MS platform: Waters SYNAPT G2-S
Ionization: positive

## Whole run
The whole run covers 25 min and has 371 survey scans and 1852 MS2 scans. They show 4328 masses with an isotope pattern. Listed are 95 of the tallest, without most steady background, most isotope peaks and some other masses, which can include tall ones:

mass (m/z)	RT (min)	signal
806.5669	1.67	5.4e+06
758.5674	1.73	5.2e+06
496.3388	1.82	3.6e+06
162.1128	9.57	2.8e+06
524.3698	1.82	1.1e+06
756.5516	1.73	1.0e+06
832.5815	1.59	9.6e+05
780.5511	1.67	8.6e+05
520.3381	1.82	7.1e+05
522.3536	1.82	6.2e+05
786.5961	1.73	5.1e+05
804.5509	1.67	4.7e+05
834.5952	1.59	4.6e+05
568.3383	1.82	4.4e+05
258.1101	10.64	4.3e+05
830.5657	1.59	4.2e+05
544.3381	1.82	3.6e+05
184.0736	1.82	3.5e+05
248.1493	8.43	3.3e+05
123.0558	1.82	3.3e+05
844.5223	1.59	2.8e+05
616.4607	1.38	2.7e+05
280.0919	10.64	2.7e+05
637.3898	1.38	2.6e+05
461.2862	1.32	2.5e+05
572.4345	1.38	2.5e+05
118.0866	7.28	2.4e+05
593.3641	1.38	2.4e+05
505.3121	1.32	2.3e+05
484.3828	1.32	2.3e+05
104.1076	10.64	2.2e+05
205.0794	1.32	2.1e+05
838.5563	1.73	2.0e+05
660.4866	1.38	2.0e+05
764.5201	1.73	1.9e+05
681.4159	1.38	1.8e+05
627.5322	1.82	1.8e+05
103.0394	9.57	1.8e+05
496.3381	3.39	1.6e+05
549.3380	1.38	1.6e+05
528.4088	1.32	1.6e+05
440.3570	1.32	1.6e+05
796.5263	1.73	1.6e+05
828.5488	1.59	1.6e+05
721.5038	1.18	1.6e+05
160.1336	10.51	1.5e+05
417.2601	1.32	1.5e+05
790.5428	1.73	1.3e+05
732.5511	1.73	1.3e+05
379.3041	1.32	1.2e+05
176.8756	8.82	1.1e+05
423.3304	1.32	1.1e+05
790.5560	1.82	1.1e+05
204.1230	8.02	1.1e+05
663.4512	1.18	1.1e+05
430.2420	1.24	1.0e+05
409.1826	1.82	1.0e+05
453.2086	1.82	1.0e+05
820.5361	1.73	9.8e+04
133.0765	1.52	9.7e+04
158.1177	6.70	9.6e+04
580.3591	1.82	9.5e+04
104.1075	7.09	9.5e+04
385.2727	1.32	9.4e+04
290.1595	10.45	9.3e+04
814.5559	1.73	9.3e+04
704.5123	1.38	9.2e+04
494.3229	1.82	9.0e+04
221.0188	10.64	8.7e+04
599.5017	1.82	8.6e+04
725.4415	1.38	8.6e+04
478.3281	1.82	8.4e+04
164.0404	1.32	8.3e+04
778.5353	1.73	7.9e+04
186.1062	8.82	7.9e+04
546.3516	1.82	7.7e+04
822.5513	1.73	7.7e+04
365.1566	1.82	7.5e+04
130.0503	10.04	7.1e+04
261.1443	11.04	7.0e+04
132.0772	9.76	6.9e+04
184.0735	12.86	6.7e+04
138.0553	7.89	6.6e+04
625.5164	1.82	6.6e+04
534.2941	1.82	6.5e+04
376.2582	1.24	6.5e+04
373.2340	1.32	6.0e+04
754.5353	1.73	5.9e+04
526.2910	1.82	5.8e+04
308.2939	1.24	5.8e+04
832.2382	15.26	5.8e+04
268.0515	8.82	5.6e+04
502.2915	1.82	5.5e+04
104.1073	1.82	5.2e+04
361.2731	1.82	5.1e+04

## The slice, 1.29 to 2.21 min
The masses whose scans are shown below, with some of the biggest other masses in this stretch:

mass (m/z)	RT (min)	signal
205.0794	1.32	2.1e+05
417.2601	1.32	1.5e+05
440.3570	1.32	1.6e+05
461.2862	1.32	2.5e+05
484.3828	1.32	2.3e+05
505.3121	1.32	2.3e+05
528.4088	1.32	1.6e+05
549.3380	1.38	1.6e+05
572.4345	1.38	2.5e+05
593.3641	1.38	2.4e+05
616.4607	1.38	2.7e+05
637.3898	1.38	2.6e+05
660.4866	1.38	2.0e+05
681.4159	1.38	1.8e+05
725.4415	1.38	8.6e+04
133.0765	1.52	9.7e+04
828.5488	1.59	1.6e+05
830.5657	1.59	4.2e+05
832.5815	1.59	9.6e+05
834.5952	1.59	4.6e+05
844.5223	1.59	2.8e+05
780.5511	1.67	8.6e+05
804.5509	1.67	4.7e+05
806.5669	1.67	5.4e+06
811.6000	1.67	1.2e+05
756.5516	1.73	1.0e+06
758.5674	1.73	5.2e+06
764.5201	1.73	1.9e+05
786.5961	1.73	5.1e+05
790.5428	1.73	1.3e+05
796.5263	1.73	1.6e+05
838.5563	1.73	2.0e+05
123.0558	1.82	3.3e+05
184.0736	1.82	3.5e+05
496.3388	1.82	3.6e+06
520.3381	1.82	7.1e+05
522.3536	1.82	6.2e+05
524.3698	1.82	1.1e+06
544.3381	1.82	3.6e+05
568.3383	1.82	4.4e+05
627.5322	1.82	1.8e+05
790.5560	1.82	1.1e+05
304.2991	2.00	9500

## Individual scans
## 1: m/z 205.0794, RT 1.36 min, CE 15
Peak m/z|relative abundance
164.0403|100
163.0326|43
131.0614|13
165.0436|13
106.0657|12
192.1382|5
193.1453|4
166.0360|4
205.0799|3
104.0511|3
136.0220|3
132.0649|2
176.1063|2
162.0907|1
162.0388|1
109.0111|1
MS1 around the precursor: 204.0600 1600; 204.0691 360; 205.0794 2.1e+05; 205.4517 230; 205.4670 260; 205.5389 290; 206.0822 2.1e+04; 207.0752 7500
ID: Likely formula C11H12N2S ([M+H]+, ion C11H13N2S+). Confidence 0.98.
Candidates for C11H12N2S [M+H]+, with the chance of each:
- 0.21 6-methyl-2-prop-2-enylsulfanyl-1H-benzimidazole, C=CCSc1nc2ccc(C)cc2[nH]1
- 0.04 4-methyl-2-prop-2-enylsulfanyl-1H-benzimidazole, C=CCSc1nc2c(C)cccc2[nH]1
- 0.75 none of these
Peaks:
- 205.0799 C11H13N2S+ precursor
- 164.0403 C8H8N2S+•
- 163.0326 C8H7N2S+ loss of C3H6
- 131.0614 C8H7N2+ loss of C3H6S
- 106.0657 C7H8N+ loss of C4H5NS

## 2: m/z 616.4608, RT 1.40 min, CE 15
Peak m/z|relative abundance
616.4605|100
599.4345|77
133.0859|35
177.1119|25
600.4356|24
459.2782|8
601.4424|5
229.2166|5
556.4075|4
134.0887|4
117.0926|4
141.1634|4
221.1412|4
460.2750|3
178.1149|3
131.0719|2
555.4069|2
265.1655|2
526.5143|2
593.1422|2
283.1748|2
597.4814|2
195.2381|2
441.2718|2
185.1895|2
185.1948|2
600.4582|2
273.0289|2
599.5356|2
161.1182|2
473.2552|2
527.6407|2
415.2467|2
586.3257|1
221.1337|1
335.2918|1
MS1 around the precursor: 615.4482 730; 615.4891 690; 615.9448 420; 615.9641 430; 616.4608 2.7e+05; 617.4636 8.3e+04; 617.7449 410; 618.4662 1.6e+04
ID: Likely formula C30H62O11 ([M+NH4]+, ion C30H66NO11+). Confidence 0.96. Class: Organooxygen compounds.
Candidates for C30H62O11 [M+NH4]+, with the chance of each:
- 0.52 CCCCCCCCCCOCCOCCOCCOCCOCCOCCOCCOCCOCCOCCO
- 0.48 none of these
Peaks:
- 616.4605 C30H66NO11+ precursor
- 599.4345 C30H63O11+ loss of NH3
- 556.4075 C27H58NO10+ loss of C3H8O
- 459.2782 C20H43O11+
- 229.2166 C14H29O2+
- 177.1119 C8H17O4+
- 141.1634 C10H21+
- 133.0859 C6H13O3+

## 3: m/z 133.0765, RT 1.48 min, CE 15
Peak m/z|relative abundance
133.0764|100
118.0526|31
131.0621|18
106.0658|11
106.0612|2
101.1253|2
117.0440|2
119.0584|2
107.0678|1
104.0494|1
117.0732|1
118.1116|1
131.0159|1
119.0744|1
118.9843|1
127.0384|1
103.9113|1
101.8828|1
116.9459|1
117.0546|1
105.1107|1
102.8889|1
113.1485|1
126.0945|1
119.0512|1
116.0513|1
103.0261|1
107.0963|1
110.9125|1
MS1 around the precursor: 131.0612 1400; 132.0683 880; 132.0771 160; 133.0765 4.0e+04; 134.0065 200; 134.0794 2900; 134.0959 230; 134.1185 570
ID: Likely formula C8H8N2 ([M+H]+, ion C8H9N2+). A better scan would help confirm this. Confidence 0.85.
Candidates for C8H8N2 [M+H]+, with the chance of each:
- 0.31 5-Methylbenzimidazole, Cc1ccc2nc[nH]c2c1
- 0.19 5-Methyl-5H-cyclopenta[b]pyrazine, CC1C=Cc2nccnc21
- 0.06 5-methyl-4H-benzimidazole, CC1=CC=C2N=CN=C2C1
- 0.44 none of these
Peaks:
- 133.0764 C8H9N2+ precursor
- 118.0526 C7H6N2+•
- 117.0440 C7H5N2+ loss of CH4
- 106.0658 C7H8N+ loss of HCN
- 104.0494 C7H6N+ loss of CH3N

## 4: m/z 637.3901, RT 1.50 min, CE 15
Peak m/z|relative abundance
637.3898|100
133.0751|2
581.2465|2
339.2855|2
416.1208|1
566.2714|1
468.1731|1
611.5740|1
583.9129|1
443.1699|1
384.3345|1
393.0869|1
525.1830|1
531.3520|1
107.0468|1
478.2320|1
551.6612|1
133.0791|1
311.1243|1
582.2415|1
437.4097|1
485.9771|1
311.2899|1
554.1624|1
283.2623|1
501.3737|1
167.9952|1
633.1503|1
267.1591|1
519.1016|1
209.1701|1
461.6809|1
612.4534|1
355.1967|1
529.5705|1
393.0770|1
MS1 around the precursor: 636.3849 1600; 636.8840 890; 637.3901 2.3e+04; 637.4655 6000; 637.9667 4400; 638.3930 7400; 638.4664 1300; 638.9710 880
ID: Comes out with scan 2, and together they fit one molecule, C30H62O11, as [M+NH4]+ there and [M+K]+ here. The ion is then C30H62KO11+.

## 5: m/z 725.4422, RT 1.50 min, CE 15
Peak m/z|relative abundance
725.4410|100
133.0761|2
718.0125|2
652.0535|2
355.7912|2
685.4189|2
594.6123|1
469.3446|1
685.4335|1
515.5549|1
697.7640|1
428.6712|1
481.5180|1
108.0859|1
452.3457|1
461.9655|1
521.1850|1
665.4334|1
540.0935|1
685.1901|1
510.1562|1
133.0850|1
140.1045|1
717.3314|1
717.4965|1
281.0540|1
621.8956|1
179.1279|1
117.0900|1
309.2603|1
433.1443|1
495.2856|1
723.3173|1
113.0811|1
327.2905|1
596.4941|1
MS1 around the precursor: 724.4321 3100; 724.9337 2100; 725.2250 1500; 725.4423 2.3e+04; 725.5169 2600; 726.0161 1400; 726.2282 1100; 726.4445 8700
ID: The ion is C34H70KO13+. Another ion of the same compound would help confirm this.

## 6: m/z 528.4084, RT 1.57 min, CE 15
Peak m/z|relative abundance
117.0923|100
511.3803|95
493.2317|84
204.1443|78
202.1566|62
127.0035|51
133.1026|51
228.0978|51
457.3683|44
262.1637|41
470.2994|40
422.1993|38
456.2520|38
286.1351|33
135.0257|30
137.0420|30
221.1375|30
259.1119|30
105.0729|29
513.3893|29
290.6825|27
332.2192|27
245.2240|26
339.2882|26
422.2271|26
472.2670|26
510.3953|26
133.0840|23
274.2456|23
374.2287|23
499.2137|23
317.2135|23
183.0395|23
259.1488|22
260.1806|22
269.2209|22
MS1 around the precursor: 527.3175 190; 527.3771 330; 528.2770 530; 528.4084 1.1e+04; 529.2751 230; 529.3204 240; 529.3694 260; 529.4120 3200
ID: Tentative composition C26H58NO9+. A better scan would help confirm this.

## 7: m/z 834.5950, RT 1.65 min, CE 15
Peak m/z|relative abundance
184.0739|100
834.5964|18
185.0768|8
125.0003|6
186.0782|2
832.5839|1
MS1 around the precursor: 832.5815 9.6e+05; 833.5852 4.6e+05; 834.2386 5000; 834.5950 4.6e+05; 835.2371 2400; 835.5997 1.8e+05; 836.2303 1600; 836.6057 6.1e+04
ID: Fragments are those of a phosphatidylcholine. Mass fits PC 40:6, C48H84NO8P, as [M+H]+.
Peaks:
- 834.5964 C48H85NO8P+ precursor
- 184.0739 C5H15NO4P+
- 125.0003 C2H6O4P+

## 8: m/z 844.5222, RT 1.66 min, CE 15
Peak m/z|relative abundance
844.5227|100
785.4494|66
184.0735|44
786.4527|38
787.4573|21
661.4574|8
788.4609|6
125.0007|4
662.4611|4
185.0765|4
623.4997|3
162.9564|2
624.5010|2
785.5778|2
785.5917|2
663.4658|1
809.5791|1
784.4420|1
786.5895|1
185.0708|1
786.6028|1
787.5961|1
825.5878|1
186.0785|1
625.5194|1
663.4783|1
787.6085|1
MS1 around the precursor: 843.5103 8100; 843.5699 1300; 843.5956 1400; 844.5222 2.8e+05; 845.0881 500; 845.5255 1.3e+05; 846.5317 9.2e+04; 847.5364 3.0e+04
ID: A weak lead: PC 38:6, C46H80NO8P, [M+K]+. Another ion of the same compound would help confirm this. Confidence 0.67.
Peaks:
- 844.5227 C46H80KNO8P+ precursor
- 787.4573 C42H71KNO8P+•
- 786.4527 C42H70KNO8P+ loss of C4H10
- 785.4494 C43H71KO8P+ loss of C3H9N

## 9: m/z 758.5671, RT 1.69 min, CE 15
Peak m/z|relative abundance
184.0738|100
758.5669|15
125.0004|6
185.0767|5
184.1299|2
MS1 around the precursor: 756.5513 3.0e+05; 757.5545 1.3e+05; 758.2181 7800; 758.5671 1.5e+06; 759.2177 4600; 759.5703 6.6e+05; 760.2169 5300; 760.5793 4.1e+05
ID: Lipid PC 34:2 (C42H80NO8P, [M+H]+); chains and positions are not fixed. Confidence 0.97.
Peaks:
- 758.5669 C42H81NO8P+ precursor
- 184.0738 C5H15NO4P+
- 125.0004 C2H6O4P+

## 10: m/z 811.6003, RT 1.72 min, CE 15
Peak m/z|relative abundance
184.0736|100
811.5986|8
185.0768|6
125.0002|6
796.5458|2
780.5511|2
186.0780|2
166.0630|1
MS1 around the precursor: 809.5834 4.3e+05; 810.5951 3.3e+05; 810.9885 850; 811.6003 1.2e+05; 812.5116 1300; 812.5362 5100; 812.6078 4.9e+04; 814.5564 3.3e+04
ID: Lipid PC 38:4 (C46H84NO8P, [M+H]+); chains and positions are not fixed. The selected precursor is its M+1 isotope peak. Confidence 0.91.

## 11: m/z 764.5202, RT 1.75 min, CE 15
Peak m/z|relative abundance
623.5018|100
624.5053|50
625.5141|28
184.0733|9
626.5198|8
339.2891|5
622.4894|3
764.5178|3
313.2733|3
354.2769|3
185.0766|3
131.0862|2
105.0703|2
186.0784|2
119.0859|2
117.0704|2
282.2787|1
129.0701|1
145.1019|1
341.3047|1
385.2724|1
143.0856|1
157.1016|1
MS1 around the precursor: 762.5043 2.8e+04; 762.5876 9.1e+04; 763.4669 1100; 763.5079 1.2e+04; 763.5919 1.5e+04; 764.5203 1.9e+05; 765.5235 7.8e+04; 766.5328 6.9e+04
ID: The ion is C43H75NO8P+.

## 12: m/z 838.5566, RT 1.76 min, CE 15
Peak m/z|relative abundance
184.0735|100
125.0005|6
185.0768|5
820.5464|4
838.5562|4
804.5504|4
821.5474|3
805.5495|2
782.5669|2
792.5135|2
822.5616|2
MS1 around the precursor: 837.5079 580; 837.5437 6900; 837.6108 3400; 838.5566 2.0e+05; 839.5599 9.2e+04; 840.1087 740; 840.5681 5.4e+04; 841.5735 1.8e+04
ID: Likely formula C46H80NO10P ([M+H]+, ion C46H81NO10P+). Confidence 0.89. Class: Glycerophospholipids.
Peaks:
- 838.5562 C46H81NO10P+ precursor
- 820.5464 C46H79NO9P+ loss of H2O
- 184.0735 C5H15NO4P+
- 125.0005 C2H6O4P+

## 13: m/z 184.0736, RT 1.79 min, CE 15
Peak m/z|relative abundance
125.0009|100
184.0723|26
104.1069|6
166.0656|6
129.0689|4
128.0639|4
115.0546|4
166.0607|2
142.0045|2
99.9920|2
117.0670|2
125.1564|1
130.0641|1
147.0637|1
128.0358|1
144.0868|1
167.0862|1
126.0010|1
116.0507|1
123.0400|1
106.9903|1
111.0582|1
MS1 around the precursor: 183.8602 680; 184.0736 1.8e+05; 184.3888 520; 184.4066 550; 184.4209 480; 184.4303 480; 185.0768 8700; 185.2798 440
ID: Tentative composition C5H15NO4P+. A better scan would help confirm this. Confidence 0.88.
Candidates for C5H14NO4P [M+H]+, with the chance of each:
- 0.17 Phosphocholine, C[N+](C)(C)CCOP(=O)([O-])O
- 0.83 none of these
Peaks:
- 184.0723 C5H15NO4P+ precursor
- 125.0009 C2H6O4P+ loss of C3H9N
- 104.1069 C5H14NO+ loss of HPO3

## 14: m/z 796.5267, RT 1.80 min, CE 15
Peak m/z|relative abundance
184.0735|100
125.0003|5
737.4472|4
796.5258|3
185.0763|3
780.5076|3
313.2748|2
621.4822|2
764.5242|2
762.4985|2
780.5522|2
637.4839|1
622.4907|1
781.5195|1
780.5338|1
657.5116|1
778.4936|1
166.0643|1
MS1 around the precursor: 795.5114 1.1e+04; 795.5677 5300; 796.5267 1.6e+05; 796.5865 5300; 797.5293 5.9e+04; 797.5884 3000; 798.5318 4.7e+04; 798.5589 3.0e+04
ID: Elutes with scan 9, and the two masses fit one molecule, C42H80NO8P, as [M+H]+ there and [M+K]+ here. The ion is then C42H80KNO8P+.

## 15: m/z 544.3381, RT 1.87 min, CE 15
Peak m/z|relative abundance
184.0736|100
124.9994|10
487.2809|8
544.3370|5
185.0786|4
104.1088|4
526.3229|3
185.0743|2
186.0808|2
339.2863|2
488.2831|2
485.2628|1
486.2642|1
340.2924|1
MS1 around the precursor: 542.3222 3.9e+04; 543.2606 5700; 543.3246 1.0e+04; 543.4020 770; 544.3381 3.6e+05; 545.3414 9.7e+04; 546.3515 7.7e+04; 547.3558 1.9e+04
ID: Probably LPC 20:4, C28H50NO7P, as [M+H]+. Confidence 0.89.
Peaks:
- 544.3370 C28H51NO7P+ precursor
- 487.2809 C25H44O7P+ loss of C3H7N
- 184.0736 C5H15NO4P+
- 124.9994 C2H6O4P+

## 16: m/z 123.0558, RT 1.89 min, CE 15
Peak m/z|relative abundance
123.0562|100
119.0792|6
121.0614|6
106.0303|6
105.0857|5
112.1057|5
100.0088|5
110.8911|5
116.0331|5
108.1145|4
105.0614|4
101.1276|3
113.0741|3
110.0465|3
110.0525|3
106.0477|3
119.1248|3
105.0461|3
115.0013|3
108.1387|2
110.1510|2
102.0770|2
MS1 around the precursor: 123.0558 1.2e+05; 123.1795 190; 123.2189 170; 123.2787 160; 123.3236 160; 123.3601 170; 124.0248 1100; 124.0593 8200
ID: Tentative composition C6H7N2O+. A better scan would help confirm this.

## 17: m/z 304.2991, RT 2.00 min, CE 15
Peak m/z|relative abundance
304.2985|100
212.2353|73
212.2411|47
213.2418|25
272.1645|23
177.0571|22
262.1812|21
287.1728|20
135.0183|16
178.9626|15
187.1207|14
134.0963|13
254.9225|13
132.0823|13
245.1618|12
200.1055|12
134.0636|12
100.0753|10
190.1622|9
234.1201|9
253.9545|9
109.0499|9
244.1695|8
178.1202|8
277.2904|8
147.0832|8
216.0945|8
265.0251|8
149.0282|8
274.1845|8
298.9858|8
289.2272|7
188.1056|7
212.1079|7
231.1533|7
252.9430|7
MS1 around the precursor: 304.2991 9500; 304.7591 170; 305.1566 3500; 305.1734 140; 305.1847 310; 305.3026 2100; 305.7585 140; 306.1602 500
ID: Tentative composition C21H38N+. Much of the strong signal is not assigned to this ion.

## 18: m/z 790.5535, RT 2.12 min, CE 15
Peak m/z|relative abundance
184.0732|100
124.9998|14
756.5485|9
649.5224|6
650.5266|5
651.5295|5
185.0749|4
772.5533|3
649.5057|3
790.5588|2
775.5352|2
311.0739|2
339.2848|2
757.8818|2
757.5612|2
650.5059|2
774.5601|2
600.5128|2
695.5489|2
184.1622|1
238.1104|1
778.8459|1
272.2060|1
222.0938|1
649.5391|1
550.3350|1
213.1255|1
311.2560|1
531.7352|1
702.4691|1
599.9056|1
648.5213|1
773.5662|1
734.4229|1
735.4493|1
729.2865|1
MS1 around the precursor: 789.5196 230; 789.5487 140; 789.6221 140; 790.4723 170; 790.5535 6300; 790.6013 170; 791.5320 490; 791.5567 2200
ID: Likely formula C42H80NO10P ([M+H]+, ion C42H81NO10P+). Confidence 0.89. Class: Glycerophospholipids.
Peaks:
- 790.5588 C42H81NO10P+ precursor
- 650.5266 C39H73NO4P+
- 184.0732 C5H15NO4P+
- 124.9998 C2H6O4P+

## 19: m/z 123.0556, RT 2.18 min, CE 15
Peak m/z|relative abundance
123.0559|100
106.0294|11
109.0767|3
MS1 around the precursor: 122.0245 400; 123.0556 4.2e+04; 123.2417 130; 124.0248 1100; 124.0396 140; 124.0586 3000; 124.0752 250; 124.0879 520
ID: Likely formula C6H6N2O ([M+H]+, ion C6H7N2O+). A better scan would help confirm this. Confidence 0.84.
Peaks:
- 123.0559 C6H7N2O+ precursor
- 106.0294 C6H4NO+ loss of NH3

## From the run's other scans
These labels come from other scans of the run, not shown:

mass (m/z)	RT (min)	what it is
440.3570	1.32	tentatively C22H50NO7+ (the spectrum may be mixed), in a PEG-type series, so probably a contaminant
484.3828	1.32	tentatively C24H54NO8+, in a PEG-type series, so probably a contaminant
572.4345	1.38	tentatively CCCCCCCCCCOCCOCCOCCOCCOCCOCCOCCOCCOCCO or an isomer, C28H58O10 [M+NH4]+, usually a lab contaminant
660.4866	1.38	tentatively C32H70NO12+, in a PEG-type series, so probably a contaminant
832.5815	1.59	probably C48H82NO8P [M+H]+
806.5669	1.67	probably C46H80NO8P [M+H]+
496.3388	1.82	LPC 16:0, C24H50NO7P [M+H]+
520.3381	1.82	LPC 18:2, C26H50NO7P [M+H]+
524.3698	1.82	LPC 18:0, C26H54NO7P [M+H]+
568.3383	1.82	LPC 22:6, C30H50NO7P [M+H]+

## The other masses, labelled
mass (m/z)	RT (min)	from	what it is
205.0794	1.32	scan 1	probably C11H12N2S [M+H]+
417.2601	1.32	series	likely an ethoxylated polymer, in a series with steps of C2H4O
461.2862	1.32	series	likely an ethoxylated polymer, in a series with steps of C2H4O
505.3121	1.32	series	likely an ethoxylated polymer, in a series with steps of C2H4O
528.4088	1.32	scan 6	tentatively C26H58NO9+, in a PEG-type series, so probably a contaminant
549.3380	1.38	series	likely an ethoxylated polymer, in a series with steps of C2H4O
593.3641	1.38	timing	probably [M+K]+ of the molecule that gives 572.4345 (tentatively CCCCCCCCCCOCCOCCOCCOCCOCCOCCOCCOCCOCCO or an isomer), usually a lab contaminant
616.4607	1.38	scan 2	probably C30H62O11 [M+NH4]+, in a PEG-type series, so probably a contaminant
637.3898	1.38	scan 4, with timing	probably [M+K]+ of the molecule that gives 616.4607 (C30H62O11), in a PEG-type series, so probably a contaminant
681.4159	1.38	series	likely an ethoxylated polymer, in a series with steps of C2H4O
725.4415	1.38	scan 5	probably C34H70KO13+, in a PEG-type series, so probably a contaminant
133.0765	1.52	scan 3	probably C8H8N2 [M+H]+
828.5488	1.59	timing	probably [M+Na]+ of the molecule that gives 844.5223 (tentatively PC 38:6)
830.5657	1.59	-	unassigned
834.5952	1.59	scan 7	PC 40:6, C48H84NO8P [M+H]+
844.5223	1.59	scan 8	tentatively PC 38:6, C46H80NO8P [M+K]+
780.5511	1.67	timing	probably [M+Na]+ of the molecule that gives 758.5674 (PC 34:2)
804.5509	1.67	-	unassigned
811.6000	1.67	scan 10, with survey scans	probably an isotope peak of 810.5952
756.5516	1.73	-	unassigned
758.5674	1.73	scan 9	PC 34:2, C42H80NO8P [M+H]+
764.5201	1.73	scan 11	probably C43H75NO8P+
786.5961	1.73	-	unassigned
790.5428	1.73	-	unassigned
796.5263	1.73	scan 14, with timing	probably [M+K]+ of the molecule that gives 758.5674 (PC 34:2)
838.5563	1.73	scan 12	probably C46H80NO10P [M+H]+
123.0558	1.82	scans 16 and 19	probably C6H6N2O [M+H]+
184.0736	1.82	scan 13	tentatively C5H15NO4P+
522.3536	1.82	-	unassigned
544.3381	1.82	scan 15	likely LPC 20:4, C28H50NO7P [M+H]+
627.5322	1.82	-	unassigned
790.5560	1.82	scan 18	probably C42H80NO10P [M+H]+
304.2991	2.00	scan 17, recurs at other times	tentatively C21H38N+ (the spectrum may be mixed) (perhaps background, or a peak's tail)

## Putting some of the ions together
- At 1.38 min, 2 masses probably come from one molecule, tentatively CCCCCCCCCCOCCOCCOCCOCCOCCOCCOCCOCCOCCO or an isomer (C28H58O10), usually a lab contaminant: 572.4345 [M+NH4]+ and 593.3641 [M+K]+.
- At 1.38 min, 2 masses probably come from one molecule, C30H62O11, in a PEG-type series, so probably a contaminant: 616.4607 [M+NH4]+ and 637.3898 [M+K]+.
- At 1.59 min, 2 masses probably come from one molecule, tentatively PC 38:6 (C46H80NO8P): 844.5223 [M+K]+ and 828.5488 [M+Na]+.
- At 1.73 min, 3 masses probably come from one molecule, PC 34:2 (C42H80NO8P): 758.5674 [M+H]+, 780.5511 [M+Na]+ and 796.5263 [M+K]+.